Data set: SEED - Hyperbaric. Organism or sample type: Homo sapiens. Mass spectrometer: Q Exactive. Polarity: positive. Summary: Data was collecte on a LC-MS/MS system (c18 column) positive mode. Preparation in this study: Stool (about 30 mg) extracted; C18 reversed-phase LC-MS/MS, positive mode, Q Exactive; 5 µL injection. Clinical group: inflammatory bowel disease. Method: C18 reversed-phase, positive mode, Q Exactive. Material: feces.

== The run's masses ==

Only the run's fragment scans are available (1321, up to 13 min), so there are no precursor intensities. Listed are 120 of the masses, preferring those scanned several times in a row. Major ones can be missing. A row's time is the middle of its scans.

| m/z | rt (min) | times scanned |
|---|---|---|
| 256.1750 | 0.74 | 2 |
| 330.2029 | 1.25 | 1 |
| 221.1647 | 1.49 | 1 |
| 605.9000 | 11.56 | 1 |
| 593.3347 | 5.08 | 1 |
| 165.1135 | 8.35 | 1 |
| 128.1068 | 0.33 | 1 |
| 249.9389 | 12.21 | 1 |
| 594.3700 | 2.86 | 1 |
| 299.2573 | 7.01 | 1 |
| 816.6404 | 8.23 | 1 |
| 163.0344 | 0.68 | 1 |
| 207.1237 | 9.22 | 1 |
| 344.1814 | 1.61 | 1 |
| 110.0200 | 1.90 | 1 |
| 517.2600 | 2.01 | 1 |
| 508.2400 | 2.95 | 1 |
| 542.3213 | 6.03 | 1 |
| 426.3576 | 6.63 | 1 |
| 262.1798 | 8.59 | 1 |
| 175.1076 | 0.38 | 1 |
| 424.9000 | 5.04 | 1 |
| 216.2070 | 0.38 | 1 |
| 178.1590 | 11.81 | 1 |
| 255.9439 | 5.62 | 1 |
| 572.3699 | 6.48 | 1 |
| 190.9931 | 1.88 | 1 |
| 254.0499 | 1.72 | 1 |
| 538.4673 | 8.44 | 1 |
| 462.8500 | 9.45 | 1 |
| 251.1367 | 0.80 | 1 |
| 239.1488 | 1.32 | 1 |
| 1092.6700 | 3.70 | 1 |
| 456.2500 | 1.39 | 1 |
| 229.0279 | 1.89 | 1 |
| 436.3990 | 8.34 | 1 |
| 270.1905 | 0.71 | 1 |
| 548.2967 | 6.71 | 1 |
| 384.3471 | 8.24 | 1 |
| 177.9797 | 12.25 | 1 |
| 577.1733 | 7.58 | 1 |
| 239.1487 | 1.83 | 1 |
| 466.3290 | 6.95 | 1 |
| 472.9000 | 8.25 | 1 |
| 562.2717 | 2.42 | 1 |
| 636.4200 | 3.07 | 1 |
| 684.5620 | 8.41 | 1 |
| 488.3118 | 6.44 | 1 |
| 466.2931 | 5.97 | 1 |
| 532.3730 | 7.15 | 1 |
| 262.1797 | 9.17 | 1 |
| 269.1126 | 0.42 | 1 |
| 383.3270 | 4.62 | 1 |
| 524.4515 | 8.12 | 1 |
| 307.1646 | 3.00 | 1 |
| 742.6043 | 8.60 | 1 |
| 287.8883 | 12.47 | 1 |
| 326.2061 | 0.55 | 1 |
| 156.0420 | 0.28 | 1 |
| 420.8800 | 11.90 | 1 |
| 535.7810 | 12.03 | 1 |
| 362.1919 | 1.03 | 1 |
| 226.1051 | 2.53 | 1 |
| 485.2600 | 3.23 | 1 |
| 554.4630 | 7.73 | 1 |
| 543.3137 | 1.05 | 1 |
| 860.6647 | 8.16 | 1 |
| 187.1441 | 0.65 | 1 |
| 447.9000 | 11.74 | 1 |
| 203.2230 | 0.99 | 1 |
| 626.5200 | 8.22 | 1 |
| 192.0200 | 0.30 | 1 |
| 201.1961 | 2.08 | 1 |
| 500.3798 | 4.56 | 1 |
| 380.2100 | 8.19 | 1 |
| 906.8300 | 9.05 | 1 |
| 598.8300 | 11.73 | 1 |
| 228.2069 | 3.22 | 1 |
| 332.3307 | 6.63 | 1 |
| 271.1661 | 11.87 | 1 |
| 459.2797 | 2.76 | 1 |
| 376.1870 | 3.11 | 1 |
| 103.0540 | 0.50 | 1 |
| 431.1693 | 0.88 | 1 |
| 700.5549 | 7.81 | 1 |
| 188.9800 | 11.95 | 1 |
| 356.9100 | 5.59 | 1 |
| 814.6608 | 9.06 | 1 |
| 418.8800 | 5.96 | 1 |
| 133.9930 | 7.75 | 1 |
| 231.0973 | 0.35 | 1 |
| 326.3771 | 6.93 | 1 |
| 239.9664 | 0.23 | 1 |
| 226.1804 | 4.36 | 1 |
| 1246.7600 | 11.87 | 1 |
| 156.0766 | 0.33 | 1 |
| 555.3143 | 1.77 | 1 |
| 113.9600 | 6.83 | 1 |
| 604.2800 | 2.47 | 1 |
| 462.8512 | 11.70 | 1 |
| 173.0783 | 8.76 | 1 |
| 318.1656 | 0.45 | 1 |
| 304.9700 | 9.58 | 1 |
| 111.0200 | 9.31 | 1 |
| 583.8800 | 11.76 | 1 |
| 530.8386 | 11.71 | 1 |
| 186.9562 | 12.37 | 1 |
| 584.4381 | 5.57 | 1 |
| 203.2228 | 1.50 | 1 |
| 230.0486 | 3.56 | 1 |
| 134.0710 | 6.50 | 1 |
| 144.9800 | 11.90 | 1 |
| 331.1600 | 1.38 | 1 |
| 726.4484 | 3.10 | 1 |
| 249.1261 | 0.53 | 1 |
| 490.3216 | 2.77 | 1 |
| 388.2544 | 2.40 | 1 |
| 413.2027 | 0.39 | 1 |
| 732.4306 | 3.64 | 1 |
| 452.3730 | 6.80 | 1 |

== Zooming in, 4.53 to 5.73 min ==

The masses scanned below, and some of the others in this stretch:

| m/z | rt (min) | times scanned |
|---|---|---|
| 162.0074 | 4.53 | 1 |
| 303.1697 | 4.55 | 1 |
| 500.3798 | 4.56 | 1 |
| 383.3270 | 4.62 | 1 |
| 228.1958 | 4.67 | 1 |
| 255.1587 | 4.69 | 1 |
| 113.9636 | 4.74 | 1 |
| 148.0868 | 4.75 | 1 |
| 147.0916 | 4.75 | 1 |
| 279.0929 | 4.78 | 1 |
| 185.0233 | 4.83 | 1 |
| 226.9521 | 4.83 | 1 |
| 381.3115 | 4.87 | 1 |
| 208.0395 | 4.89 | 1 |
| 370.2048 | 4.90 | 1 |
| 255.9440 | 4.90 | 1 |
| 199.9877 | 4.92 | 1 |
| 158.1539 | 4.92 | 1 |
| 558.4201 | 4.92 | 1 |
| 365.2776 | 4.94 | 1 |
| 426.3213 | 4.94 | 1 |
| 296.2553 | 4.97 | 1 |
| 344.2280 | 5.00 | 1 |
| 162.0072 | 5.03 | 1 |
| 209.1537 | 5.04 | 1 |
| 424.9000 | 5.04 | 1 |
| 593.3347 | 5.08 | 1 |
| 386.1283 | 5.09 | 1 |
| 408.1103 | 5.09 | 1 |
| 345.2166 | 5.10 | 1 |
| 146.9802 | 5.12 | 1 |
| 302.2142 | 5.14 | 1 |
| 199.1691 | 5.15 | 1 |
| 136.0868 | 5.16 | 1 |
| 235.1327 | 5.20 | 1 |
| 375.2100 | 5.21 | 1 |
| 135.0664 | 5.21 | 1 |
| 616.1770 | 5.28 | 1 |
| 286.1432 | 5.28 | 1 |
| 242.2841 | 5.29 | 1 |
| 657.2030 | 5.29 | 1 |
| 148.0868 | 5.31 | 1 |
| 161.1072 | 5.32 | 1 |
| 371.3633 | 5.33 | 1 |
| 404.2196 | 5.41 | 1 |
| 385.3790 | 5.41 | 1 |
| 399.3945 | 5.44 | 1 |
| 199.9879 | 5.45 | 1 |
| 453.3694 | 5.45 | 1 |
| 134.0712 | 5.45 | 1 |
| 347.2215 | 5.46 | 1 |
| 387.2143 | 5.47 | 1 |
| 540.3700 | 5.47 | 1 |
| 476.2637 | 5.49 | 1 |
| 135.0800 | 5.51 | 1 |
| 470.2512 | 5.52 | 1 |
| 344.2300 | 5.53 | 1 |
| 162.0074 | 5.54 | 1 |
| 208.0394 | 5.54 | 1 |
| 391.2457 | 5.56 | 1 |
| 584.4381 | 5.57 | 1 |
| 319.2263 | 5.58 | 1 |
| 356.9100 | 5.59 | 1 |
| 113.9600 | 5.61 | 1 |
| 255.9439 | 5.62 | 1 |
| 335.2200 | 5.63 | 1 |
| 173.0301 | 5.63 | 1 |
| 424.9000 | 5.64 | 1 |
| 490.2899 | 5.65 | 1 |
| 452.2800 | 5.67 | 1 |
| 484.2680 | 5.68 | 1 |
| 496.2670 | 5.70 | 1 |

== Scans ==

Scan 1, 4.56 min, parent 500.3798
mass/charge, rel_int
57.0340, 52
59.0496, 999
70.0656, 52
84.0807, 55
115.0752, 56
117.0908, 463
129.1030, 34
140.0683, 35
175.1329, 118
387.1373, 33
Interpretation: [M+NH4]+ of C24H50O9, probably PPG (8), CC(O)COC(C)COC(C)COC(C)COC(C)COC(C)COC(C)COC(C)CO. Confidence 0.71. Likely class: Organooxygen compounds.
Peak assignments:
- 175.1329: C9H19O3+
- 117.0908: C6H13O2+
- 115.0752: C6H11O2+
- 59.0496: C3H7O+
- 57.0340: C3H5O+
Chance of each structure for C24H50O9 [M+NH4]+:
- PPG (8), CC(O)COC(C)COC(C)COC(C)COC(C)COC(C)COC(C)COC(C)CO (71%)
- CC(O)COC(C)COC(C)COC(C)COCC(C)OCC(C)OCC(C)OCC(C)O (6%)
- something else (23%)

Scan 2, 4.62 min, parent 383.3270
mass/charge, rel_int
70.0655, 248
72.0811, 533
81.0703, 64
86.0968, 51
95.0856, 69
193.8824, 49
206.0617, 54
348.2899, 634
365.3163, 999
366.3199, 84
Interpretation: Ion C22H43N2O3+, likely [M+H]+ of C22H42N2O3; structure open. Confidence 0.94.
Peak assignments:
- 365.3163: C22H41N2O2+ (loss of H2O)
- 348.2899: C22H38NO2+ (loss of H2O + NH3)
- 95.0856: C7H11+
- 86.0968: C5H12N+
- 81.0703: C6H9+
- 72.0811: C4H10N+
- 70.0655: C4H8N+

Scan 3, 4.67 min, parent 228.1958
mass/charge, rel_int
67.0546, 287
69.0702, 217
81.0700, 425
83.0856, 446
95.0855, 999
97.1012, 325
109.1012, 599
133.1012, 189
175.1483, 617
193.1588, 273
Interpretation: The ion is C13H26NO2+. Confidence 1.00.
Peak assignments:
- 193.1588: C13H21O+ (loss of H2O + NH3)
- 175.1483: C13H19+ (loss of 2 H2O + NH3)
- 133.1012: C10H13+
- 109.1012: C8H13+
- 97.1012: C7H13+
- 95.0855: C7H11+
- 83.0856: C6H11+
- 81.0700: C6H9+
- 69.0702: C5H9+
- 67.0546: C5H7+

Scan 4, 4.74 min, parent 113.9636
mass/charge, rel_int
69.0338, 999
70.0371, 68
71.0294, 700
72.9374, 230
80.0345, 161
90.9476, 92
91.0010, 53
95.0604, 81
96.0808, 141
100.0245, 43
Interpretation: Reads as iron adduct ion (FeC2H4NO+). A better scan would help confirm this. Confidence 0.93.

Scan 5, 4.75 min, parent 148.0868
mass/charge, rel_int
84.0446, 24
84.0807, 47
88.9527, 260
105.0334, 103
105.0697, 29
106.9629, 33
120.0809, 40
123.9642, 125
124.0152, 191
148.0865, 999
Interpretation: Tentative composition C8H10N3+. This spectrum alone may not be enough to confirm it.

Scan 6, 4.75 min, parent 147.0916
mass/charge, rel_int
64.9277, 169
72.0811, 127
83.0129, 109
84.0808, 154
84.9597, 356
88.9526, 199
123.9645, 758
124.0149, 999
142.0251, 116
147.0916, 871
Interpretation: Tentative composition C9H11N2+. This spectrum alone may not be enough to confirm it. Some main peaks are unassigned, so the spectrum may be mixed.

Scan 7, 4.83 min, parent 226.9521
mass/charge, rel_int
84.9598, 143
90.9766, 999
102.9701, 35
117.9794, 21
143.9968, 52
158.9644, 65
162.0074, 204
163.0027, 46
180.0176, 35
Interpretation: Likely salt cluster ion. Confidence 0.80.

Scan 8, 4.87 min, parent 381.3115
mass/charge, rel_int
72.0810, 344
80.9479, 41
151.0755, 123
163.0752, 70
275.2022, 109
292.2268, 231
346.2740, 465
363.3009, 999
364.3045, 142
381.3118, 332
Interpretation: Ion C22H41N2O3+, likely [M+H]+ of C22H40N2O3; structure open. Confidence 0.93.
Peak assignments:
- 381.3118: C22H41N2O3+ precursor
- 363.3009: C22H39N2O2+ (loss of H2O)
- 346.2740: C22H36NO2+ (loss of H2O + NH3)
- 292.2268: C18H30NO2+ (loss of C4H11NO)
- 163.0752: C10H11O2+
- 151.0755: C9H11O2+
- 72.0810: C4H10N+

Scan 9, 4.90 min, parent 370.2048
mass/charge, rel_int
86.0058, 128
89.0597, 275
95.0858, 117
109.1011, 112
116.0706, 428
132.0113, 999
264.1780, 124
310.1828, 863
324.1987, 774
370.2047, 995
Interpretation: Ion C19H32NO4S+, likely [M+H]+ of C19H31NO4S; structure open. Confidence 0.84. Likely class: Carboxylic acids and derivatives.
Peak assignments:
- 370.2047: C19H32NO4S+ precursor
- 324.1987: C18H30NO2S+ (loss of CH2O2)
- 310.1828: C17H28NO2S+ (loss of C2H4O2)
- 264.1780: C16H26NS+
- 132.0113: C4H6NO2S+
- 116.0706: C5H10NO2+
- 109.1011: C8H13+
- 95.0858: C7H11+
- 86.0058: C3H4NS+

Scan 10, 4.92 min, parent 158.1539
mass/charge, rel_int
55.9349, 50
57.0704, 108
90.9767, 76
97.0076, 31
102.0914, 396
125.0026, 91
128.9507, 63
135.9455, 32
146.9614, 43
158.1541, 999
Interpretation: The ion is C9H20NO+. Confidence 1.00.
Peak assignments:
- 158.1541: C9H20NO+ precursor
- 102.0914: C5H12NO+ (loss of C4H8)
- 57.0704: C4H9+

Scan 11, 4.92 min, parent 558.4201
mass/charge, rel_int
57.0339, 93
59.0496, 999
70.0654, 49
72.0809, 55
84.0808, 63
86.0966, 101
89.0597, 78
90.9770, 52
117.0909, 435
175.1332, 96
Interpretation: C27H56O10, seen as [M+NH4]+; assigned to PPG (9), CC(O)COC(C)COC(C)COC(C)COC(C)COC(C)COC(C)COC(C)COC(C)CO. Confidence 0.94.
Peak assignments:
- 175.1332: C9H19O3+
- 117.0909: C6H13O2+
- 89.0597: C4H9O2+ (*COC(C)CO)
- 59.0496: C3H7O+
- 57.0339: C3H5O+
Chance of each structure for C27H56O10 [M+NH4]+:
- PPG (9), CC(O)COC(C)COC(C)COC(C)COC(C)COC(C)COC(C)COC(C)COC(C)CO (94%)
- something else (6%)

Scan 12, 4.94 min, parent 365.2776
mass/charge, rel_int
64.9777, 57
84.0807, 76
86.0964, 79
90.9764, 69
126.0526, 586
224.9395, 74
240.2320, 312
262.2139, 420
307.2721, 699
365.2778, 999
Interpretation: Lauramidopropyl betaine, CCCCCCCCCCCC(=O)NCCC[N+](C)(C)CC(=O)[O-] or a close isomer (C19H38N2O3, [M+Na]+). Confidence 0.92.
Peak assignments:
- 365.2778: C19H38N2NaO3+ precursor
- 307.2721: C17H36N2NaO+ (loss of C2H2O2)
- 262.2139: C15H29NNaO+
- 240.2320: C15H30NO+
- 126.0526: C4H9NNaO2+
- 86.0964: C5H12N+
- 84.0807: C5H10N+

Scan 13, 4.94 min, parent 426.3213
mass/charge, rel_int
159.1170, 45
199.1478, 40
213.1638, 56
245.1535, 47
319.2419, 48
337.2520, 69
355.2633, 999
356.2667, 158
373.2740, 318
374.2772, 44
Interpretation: Neutral formula C24H40O5 ([M+NH4]+); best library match cholic acid, SMILES CC(CCC(=O)O)C1CCC2C3C(O)CC4CC(O)CCC4(C)C3CC(O)C12C.
Peak assignments:
- 373.2740: C24H37O3+ (loss of 2 H2O + NH3)
- 355.2633: C24H35O2+
- 337.2520: C24H33O+
- 213.1638: C16H21+
- 199.1478: C15H19+
- 159.1170: C12H15+

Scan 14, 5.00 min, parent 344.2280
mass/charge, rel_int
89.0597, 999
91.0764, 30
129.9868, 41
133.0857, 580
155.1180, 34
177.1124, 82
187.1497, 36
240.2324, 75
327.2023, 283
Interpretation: heptaethylene glycol, OCCOCCOCCOCCOCCOCCOCCO or a close isomer (C14H30O8, [M+NH4]+). Confidence 0.97.
Peak assignments:
- 327.2023: C14H31O8+ (loss of NH3)
- 177.1124: C8H17O4+
- 133.0857: C6H13O3+
- 89.0597: C4H9O2+
Chance of each structure for C14H30O8 [M+NH4]+:
- heptaethylene glycol, OCCOCCOCCOCCOCCOCCOCCO (47%)
- something else (53%)

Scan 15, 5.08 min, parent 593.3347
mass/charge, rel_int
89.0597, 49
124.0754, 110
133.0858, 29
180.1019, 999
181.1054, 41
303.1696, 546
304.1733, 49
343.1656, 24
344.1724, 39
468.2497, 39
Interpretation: Tentatively Urobilinogen, CCC1=C(C)C(Cc2[nH]c(Cc3[nH]c(CC4NC(=O)C(C)=C4CC)c(C)c3CCC(=O)O)c(CCC(=O)O)c2C)NC1=O (C33H44N4O6, [M+H]+). Confidence 0.64. Likely class: Tetrapyrroles and derivatives.
Peak assignments:
- 303.1696: C17H23N2O3+
- 180.1019: C10H14NO2+
- 124.0754: C7H10NO+
Chance of each structure for C33H44N4O6 [M+H]+:
- Urobilinogen, CCC1=C(C)C(Cc2[nH]c(Cc3[nH]c(CC4NC(=O)C(C)=C4CC)c(C)c3CCC(=O)O)c(CCC(=O)O)c2C)NC1=O (64%)
- CCC1=C(C)C(Cc2[nH]c(Cc3[nH]c(CC4NC(=O)C(CC)=C4C)c(C)c3CCC(=O)O)c(CCC(=O)O)c2C)NC1=O (6%)
- something else (30%)

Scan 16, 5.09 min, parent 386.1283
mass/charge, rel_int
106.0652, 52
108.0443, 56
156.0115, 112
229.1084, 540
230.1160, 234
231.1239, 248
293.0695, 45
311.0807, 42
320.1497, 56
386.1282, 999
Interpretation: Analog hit: Sulfapyrazole | Cc1cc(NS(=O)(=O)c2ccc(N)cc2)n(-c2ccccc2)n1 | [M+H]+ | delta +57.0215 | +C2H3NO. (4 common, 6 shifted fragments) Formula C18H19N5O3S, [M+H]+. The link is tentative.
Peak assignments:
- 386.1282: C18H20N5O3S+ precursor
- 293.0695: C12H13N4O3S+ (loss of C6H7N)
- 231.1239: C12H15N4O+
- 230.1160: C12H14N4O+•
- 229.1084: C12H13N4O+
- 156.0115: C6H6NO2S+
- 108.0443: C6H6NO+
- 106.0652: C7H8N+

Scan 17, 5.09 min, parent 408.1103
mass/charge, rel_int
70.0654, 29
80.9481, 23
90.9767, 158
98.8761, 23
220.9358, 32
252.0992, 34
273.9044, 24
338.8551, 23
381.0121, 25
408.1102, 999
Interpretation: Elutes with scan 16, and the two masses fit one molecule, C18H19N5O3S, as [M+H]+ there and [M+Na]+ here. That would make the ion C18H19N5NaO3S+.

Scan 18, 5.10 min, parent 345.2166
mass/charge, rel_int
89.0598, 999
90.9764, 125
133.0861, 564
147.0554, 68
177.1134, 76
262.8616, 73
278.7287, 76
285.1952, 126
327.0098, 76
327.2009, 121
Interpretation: Tentative composition C20H29N2O3+. Confidence 0.72.
Peak assignments:
- 285.1952: C18H25N2O+ (loss of C2H4O2)
- 147.0554: C8H7N2O+

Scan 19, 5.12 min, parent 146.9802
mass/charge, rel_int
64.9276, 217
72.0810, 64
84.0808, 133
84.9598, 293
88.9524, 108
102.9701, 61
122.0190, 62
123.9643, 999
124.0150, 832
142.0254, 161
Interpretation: Likely inorganic or metal-containing ion. A better scan would help confirm this. Confidence 0.78.

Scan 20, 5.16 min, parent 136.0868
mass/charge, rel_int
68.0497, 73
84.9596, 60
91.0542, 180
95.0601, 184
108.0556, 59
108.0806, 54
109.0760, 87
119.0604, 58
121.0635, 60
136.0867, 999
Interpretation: The ion is C7H10N3+. Confidence 1.00.
Peak assignments:
- 136.0867: C7H10N3+ precursor
- 121.0635: C6H7N3+•
- 119.0604: C7H7N2+ (loss of NH3)
- 109.0760: C6H9N2+ (loss of HCN)
- 108.0556: C5H6N3+ (loss of C2H4)
- 95.0601: C5H7N2+ (loss of C2H3N)
- 68.0497: C4H6N+ (loss of C3H4N2)

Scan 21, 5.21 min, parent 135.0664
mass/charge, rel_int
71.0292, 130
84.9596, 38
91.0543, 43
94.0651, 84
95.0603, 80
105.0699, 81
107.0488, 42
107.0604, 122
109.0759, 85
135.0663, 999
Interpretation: Tentative composition C6H7N4+.

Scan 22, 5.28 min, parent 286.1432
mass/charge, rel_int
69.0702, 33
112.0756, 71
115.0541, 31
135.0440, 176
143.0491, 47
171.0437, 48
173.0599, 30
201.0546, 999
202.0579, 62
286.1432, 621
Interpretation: [M+H]+, C17H19NO3, C(=CC=Cc1ccc2c(c1)OCO2)C(=O)N1CCCCC1, Piperine [level 2].
Peak assignments:
- 286.1432: C17H20NO3+ precursor
- 201.0546: C12H9O3+ (*C(=O)C=CC=Cc1ccc2c(c1)OCO2)
- 173.0599: C11H9O2+ (*C=CC=Cc1ccc2c(c1)OCO2)
- 171.0437: C11H7O2+
- 143.0491: C10H7O+
- 135.0440: C8H7O2+
- 115.0541: C9H7+
- 112.0756: C6H10NO+ (*C(=O)N1CCCCC1)
- 69.0702: C5H9+

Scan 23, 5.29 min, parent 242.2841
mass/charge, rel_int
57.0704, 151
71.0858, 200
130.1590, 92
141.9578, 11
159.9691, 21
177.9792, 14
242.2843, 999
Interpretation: The ion is C16H36N+. Confidence 1.00.
Peak assignments:
- 242.2843: C16H36N+ precursor
- 130.1590: C8H20N+
- 71.0858: C5H11+
- 57.0704: C4H9+

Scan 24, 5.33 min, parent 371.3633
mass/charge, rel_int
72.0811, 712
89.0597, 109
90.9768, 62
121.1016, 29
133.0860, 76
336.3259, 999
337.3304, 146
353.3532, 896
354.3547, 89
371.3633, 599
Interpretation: Ion C22H47N2O2+, likely [M+H]+ of C22H46N2O2; structure open. Confidence 0.97.
Peak assignments:
- 371.3633: C22H47N2O2+ precursor
- 353.3532: C22H45N2O+ (loss of H2O)
- 336.3259: C22H42NO+ (loss of H2O + NH3)
- 72.0811: C4H10N+
Chance of each structure for C22H46N2O2 [M+H]+:
- CCCCCCC(O)CCCCCCCCCCC(=O)NCCCCN (in silico) (12%)
- CCCCCCCCC(O)CCCCCCCCC(=O)NCCCCN (in silico) (4%)
- CCCCCCCCCC(O)CCCCCCCC(=O)NCCCCN (in silico) (3%)
- something else (81%)

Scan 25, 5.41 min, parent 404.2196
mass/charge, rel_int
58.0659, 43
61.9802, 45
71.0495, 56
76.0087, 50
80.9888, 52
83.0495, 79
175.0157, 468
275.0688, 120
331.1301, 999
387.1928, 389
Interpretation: Likely metal adduct ion. Confidence 0.57.

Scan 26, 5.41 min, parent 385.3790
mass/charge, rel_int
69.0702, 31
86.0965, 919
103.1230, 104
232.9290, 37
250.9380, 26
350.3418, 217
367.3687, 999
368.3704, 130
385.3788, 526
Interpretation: Ion C23H49N2O2+, likely [M+H]+ of C23H48N2O2; structure open. Confidence 0.99.
Peak assignments:
- 385.3788: C23H49N2O2+ precursor
- 367.3687: C23H47N2O+ (loss of H2O)
- 350.3418: C23H44NO+ (loss of H2O + NH3)
- 103.1230: C5H15N2+
- 86.0965: C5H12N+
Chance of each structure for C23H48N2O2 [M+H]+:
- CCCCCCC(O)CCCCCCCCCCC(=O)NCCCCCN (in silico) (6%)
- CCCCCCCCC(O)CCCCCCCCC(=O)NCCCCCN (in silico) (3%)
- CCCCCCCCCCCC(O)CCCCCC(=O)NCCCCCN (in silico) (3%)
- CCCCCCCCCC(O)CCCCCCCC(=O)NCCCCCN (in silico) (3%)
- something else (85%)

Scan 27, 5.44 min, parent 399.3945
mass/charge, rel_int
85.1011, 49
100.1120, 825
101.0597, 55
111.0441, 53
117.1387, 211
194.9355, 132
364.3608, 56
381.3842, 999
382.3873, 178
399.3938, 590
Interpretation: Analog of 3-hydroxyoctadecanoyl amylamine (CCCCCCCCCCCCCCCC(O)CC(=O)NCCCCC); mass difference +29.0265, +CH3N. (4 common, 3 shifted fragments) Likely C24H50N2O2, observed as [M+H]+. Treat the relationship as a lead only.
Peak assignments:
- 399.3938: C24H51N2O2+ precursor
- 381.3842: C24H49N2O+ (loss of H2O)
- 117.1387: C6H17N2+
- 100.1120: C6H14N+
- 85.1011: C6H13+

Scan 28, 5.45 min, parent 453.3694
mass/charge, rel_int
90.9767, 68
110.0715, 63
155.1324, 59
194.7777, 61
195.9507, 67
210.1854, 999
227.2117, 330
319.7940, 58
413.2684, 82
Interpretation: Fragments with one fitting formula: 110.0715 C5H8N3+. Ranked ion formulas (unconfirmed): C26H49N2O4+ 0.12.

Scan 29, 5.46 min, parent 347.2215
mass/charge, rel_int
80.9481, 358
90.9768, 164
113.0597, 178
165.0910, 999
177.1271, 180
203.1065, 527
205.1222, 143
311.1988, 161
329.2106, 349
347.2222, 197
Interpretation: Ion C21H31O4+, likely [M+H]+ of C21H30O4; structure open. Confidence 0.92.
Peak assignments:
- 347.2222: C21H31O4+ precursor
- 329.2106: C21H29O3+ (loss of H2O)
- 205.1222: C13H17O2+
- 203.1065: C13H15O2+
- 177.1271: C12H17O+
- 165.0910: C10H13O2+
- 113.0597: C6H9O2+
Chance of each structure for C21H30O4 [M+H]+:
- Cc1c(C)c2c(c(C)c1O)C=CC(C)(CCCC(C)CCC(=O)O)O2 (in silico) (13%)
- something else (87%)

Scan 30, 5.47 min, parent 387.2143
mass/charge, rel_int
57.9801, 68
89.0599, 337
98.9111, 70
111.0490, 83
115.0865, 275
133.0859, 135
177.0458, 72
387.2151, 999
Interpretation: Fragments with one fitting formula: 133.0859 C6H13O3+, 115.0865 C5H11N2O+, 89.0599 C4H9O2+. Often a marker: 133.0859 (polyethylene glycol unit), 89.0599 (polyethylene glycol unit); isomers are possible.

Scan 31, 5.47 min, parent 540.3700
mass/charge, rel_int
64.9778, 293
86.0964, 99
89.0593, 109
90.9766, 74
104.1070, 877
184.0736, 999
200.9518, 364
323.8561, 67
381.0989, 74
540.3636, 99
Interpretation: Fragments with one fitting formula: 104.1070 C5H14NO+, 89.0593 C4H9O2+, 86.0964 C5H12N+. Often a marker: 104.1070 (choline); isomers are possible.

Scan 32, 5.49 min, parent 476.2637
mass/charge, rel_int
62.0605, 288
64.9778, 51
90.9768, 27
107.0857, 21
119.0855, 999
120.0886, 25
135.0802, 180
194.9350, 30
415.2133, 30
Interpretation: Ranked ion formulas (unconfirmed): C26H38NO7+ 0.67. Assuming C26H38NO7+: fragment formulas: 135.0802 C9H11O+, 119.0855 C9H11+.

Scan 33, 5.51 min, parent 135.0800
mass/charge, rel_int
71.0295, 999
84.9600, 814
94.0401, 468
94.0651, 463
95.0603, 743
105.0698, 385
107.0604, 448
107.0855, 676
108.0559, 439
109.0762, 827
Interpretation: The ion is C9H11O+. A better scan would help confirm this.

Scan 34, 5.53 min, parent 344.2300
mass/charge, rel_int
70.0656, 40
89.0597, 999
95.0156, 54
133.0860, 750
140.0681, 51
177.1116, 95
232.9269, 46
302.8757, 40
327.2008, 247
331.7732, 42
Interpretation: Fragments with one fitting formula: 133.0860 C6H13O3+, 89.0597 C4H9O2+. Often a marker: 133.0860 (polyethylene glycol unit), 89.0597 (polyethylene glycol unit); isomers are possible.

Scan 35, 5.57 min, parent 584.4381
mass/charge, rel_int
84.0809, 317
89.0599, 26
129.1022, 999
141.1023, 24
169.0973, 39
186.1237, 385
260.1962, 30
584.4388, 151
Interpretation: The ion is C30H58N5O6+. Confidence 0.98.
Peak assignments:
- 584.4388: C30H58N5O6+ precursor
- 186.1237: C8H16N3O2+
- 129.1022: C6H13N2O+
- 84.0809: C5H10N+

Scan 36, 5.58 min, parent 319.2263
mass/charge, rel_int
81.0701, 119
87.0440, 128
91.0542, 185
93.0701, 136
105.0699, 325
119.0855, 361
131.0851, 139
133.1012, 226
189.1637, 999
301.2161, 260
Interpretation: The ion is C20H31O3+. Confidence 1.00.
Peak assignments:
- 301.2161: C20H29O2+ (loss of H2O)
- 189.1637: C14H21+
- 133.1012: C10H13+
- 131.0851: C10H11+
- 119.0855: C9H11+
- 105.0699: C8H9+
- 93.0701: C7H9+
- 91.0542: C7H7+
- 87.0440: C4H7O2+
- 81.0701: C6H9+

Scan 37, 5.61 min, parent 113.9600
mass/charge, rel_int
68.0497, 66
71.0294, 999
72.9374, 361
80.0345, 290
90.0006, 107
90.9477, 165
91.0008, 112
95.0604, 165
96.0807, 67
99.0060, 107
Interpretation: Unassigned.

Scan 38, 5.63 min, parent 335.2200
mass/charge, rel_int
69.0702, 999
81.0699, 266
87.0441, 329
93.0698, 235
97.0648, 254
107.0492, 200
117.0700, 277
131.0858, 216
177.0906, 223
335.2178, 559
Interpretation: Fragments with one fitting formula: 131.0858 C10H11+, 117.0700 C9H9+, 107.0492 C7H7O+, 97.0648 C6H9O+, 93.0698 C7H9+, 87.0441 C4H7O2+, 81.0699 C6H9+, 69.0702 C5H9+.

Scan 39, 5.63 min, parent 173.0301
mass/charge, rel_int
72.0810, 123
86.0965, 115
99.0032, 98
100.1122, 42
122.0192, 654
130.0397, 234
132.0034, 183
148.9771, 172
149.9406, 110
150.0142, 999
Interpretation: Unknown.

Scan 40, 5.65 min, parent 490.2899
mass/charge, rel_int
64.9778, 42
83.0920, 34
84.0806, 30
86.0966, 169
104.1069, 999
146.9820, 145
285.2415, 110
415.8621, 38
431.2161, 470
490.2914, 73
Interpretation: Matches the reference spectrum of LPC 14:0: C22H46NO7P, ion [M+Na]+.
Peak assignments:
- 490.2914: C22H46NNaO7P+ precursor
- 431.2161: C19H37NaO7P+ (loss of C3H9N)
- 285.2415: C17H33O3+
- 146.9820: C2H5NaO4P+
- 104.1069: C5H14NO+
- 86.0966: C5H12N+

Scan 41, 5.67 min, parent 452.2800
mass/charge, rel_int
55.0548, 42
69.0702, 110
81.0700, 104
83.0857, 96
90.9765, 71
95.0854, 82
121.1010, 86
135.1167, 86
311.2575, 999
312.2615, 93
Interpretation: Ranked ion formulas (unconfirmed): C28H38NO4+ 0.65. Assuming C28H38NO4+: peaks explained: 135.1167 C10H15+, 121.1010 C9H13+, 95.0854 C7H11+, 83.0857 C6H11+, 81.0700 C6H9+, 69.0702 C5H9+, 55.0548 C4H7+.

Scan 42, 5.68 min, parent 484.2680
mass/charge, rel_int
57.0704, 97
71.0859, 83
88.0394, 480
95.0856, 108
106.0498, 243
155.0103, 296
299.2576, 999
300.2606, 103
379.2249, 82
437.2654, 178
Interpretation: A weak lead: LPS 15:0, C21H42NO9P, [M+H]+. Confidence 0.60.
Peak assignments:
- 379.2249: C18H36O6P+
- 299.2576: C18H35O3+
- 155.0103: C3H8O5P+
- 106.0498: C3H8NO3+
- 95.0856: C7H11+
- 88.0394: C3H6NO2+
- 71.0859: C5H11+
- 57.0704: C4H9+

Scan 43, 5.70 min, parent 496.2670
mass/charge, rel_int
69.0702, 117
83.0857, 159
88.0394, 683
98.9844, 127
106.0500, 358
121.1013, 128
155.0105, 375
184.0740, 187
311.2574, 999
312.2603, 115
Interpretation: A weak lead: LPS 16:1, C22H42NO9P, [M+H]+. Confidence 0.52.
Peak assignments:
- 311.2574: C19H35O3+
- 184.0740: C5H15NO4P+
- 155.0105: C3H8O5P+
- 121.1013: C9H13+
- 106.0500: C3H8NO3+
- 98.9844: H4O4P+
- 88.0394: C3H6NO2+
- 83.0857: C6H11+
- 69.0702: C5H9+

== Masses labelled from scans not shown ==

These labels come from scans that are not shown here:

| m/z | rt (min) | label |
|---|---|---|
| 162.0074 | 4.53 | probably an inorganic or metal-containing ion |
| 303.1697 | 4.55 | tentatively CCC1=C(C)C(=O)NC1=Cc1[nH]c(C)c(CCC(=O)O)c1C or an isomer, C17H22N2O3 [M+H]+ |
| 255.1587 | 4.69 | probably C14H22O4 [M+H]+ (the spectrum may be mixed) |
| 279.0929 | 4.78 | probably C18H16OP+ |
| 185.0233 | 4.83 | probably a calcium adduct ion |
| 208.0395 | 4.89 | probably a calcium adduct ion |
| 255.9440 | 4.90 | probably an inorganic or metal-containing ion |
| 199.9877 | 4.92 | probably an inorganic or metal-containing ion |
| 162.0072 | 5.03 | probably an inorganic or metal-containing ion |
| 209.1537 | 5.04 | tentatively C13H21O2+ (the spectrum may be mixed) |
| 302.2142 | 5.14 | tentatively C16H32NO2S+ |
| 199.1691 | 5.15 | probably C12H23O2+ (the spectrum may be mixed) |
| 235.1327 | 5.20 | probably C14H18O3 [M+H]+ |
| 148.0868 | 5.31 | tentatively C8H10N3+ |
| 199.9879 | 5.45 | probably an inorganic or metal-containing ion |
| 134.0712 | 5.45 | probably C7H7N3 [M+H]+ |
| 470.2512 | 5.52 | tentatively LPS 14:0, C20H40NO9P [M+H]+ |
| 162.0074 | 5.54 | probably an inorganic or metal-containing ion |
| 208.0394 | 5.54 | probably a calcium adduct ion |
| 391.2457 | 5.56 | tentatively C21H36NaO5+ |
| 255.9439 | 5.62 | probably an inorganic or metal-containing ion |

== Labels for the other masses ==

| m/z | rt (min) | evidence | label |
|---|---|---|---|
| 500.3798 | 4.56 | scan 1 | likely PPG (8), C24H50O9 [M+NH4]+, usually a lab contaminant |
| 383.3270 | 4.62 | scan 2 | probably C22H42N2O3 [M+H]+ |
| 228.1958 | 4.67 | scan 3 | C13H26NO2+ |
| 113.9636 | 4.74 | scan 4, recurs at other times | probably an iron adduct ion (perhaps background, or a peak's tail) |
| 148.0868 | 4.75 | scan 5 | tentatively C8H10N3+ |
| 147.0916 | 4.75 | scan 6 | tentatively C9H11N2+ (the spectrum may be mixed) |
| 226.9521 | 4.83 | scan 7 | probably a salt cluster ion |
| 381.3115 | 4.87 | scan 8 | probably C22H40N2O3 [M+H]+ |
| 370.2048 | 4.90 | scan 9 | probably C19H31NO4S [M+H]+ |
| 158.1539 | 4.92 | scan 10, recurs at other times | C9H20NO+ (perhaps background, or a peak's tail) |
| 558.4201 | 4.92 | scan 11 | PPG (9), C27H56O10 [M+NH4]+, usually a lab contaminant |
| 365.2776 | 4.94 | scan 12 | Lauramidopropyl betaine or an isomer, C19H38N2O3 [M+Na]+, usually a lab contaminant |
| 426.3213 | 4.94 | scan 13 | putatively cholic acid, C24H40O5 [M+NH4]+ |
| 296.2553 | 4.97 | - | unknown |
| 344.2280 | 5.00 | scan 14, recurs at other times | heptaethylene glycol or an isomer, C14H30O8 [M+NH4]+, usually a lab contaminant (perhaps background, or a peak's tail) |
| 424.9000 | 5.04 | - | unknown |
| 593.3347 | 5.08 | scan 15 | tentatively Urobilinogen, C33H44N4O6 [M+H]+ |
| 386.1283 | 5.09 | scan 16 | probably C18H19N5O3S [M+H]+ |
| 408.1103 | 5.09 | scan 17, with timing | probably [M+Na]+ of the molecule that gives 386.1283 (C18H19N5O3S) |
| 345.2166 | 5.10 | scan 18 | tentatively C20H29N2O3+ |
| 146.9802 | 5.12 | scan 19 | probably an inorganic or metal-containing ion |
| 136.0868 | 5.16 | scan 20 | C7H10N3+ |
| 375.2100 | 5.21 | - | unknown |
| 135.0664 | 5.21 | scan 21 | tentatively C6H7N4+ |
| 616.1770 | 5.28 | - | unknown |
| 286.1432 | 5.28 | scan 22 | putatively Piperine, C17H19NO3 [M+H]+ |
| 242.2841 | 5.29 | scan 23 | C16H36N+ |
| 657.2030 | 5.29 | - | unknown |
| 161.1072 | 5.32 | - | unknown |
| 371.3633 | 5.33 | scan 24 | probably C22H46N2O2 [M+H]+ |
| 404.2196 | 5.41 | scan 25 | probably a metal adduct ion |
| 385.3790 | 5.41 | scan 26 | probably C23H48N2O2 [M+H]+ |
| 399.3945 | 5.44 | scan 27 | probably C24H50N2O2 [M+H]+ |
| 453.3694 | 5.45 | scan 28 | unknown |
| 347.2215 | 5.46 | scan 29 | probably C21H30O4 [M+H]+ |
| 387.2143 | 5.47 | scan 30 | unknown |
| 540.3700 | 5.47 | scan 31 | unknown |
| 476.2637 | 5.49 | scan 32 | unknown |
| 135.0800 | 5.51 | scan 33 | probably C9H11O+ |
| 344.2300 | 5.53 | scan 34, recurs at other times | unknown (perhaps background, or a peak's tail) |
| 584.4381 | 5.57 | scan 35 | C30H58N5O6+ |
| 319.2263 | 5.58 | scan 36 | C20H31O3+ |
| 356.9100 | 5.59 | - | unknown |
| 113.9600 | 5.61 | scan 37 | unknown |
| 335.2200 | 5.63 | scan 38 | unknown |
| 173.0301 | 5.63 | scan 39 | unknown |
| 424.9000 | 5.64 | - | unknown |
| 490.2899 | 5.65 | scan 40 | putatively LPC 14:0, C22H46NO7P [M+Na]+ |
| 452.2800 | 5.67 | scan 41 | unknown |
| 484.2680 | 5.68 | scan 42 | tentatively LPS 15:0, C21H42NO9P [M+H]+ |
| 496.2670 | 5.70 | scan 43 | tentatively LPS 16:1, C22H42NO9P [M+H]+ |

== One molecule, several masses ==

- At 5.09 min, 2 masses probably come from one molecule, C18H19N5O3S: 386.1283 [M+H]+ and 408.1103 [M+Na]+.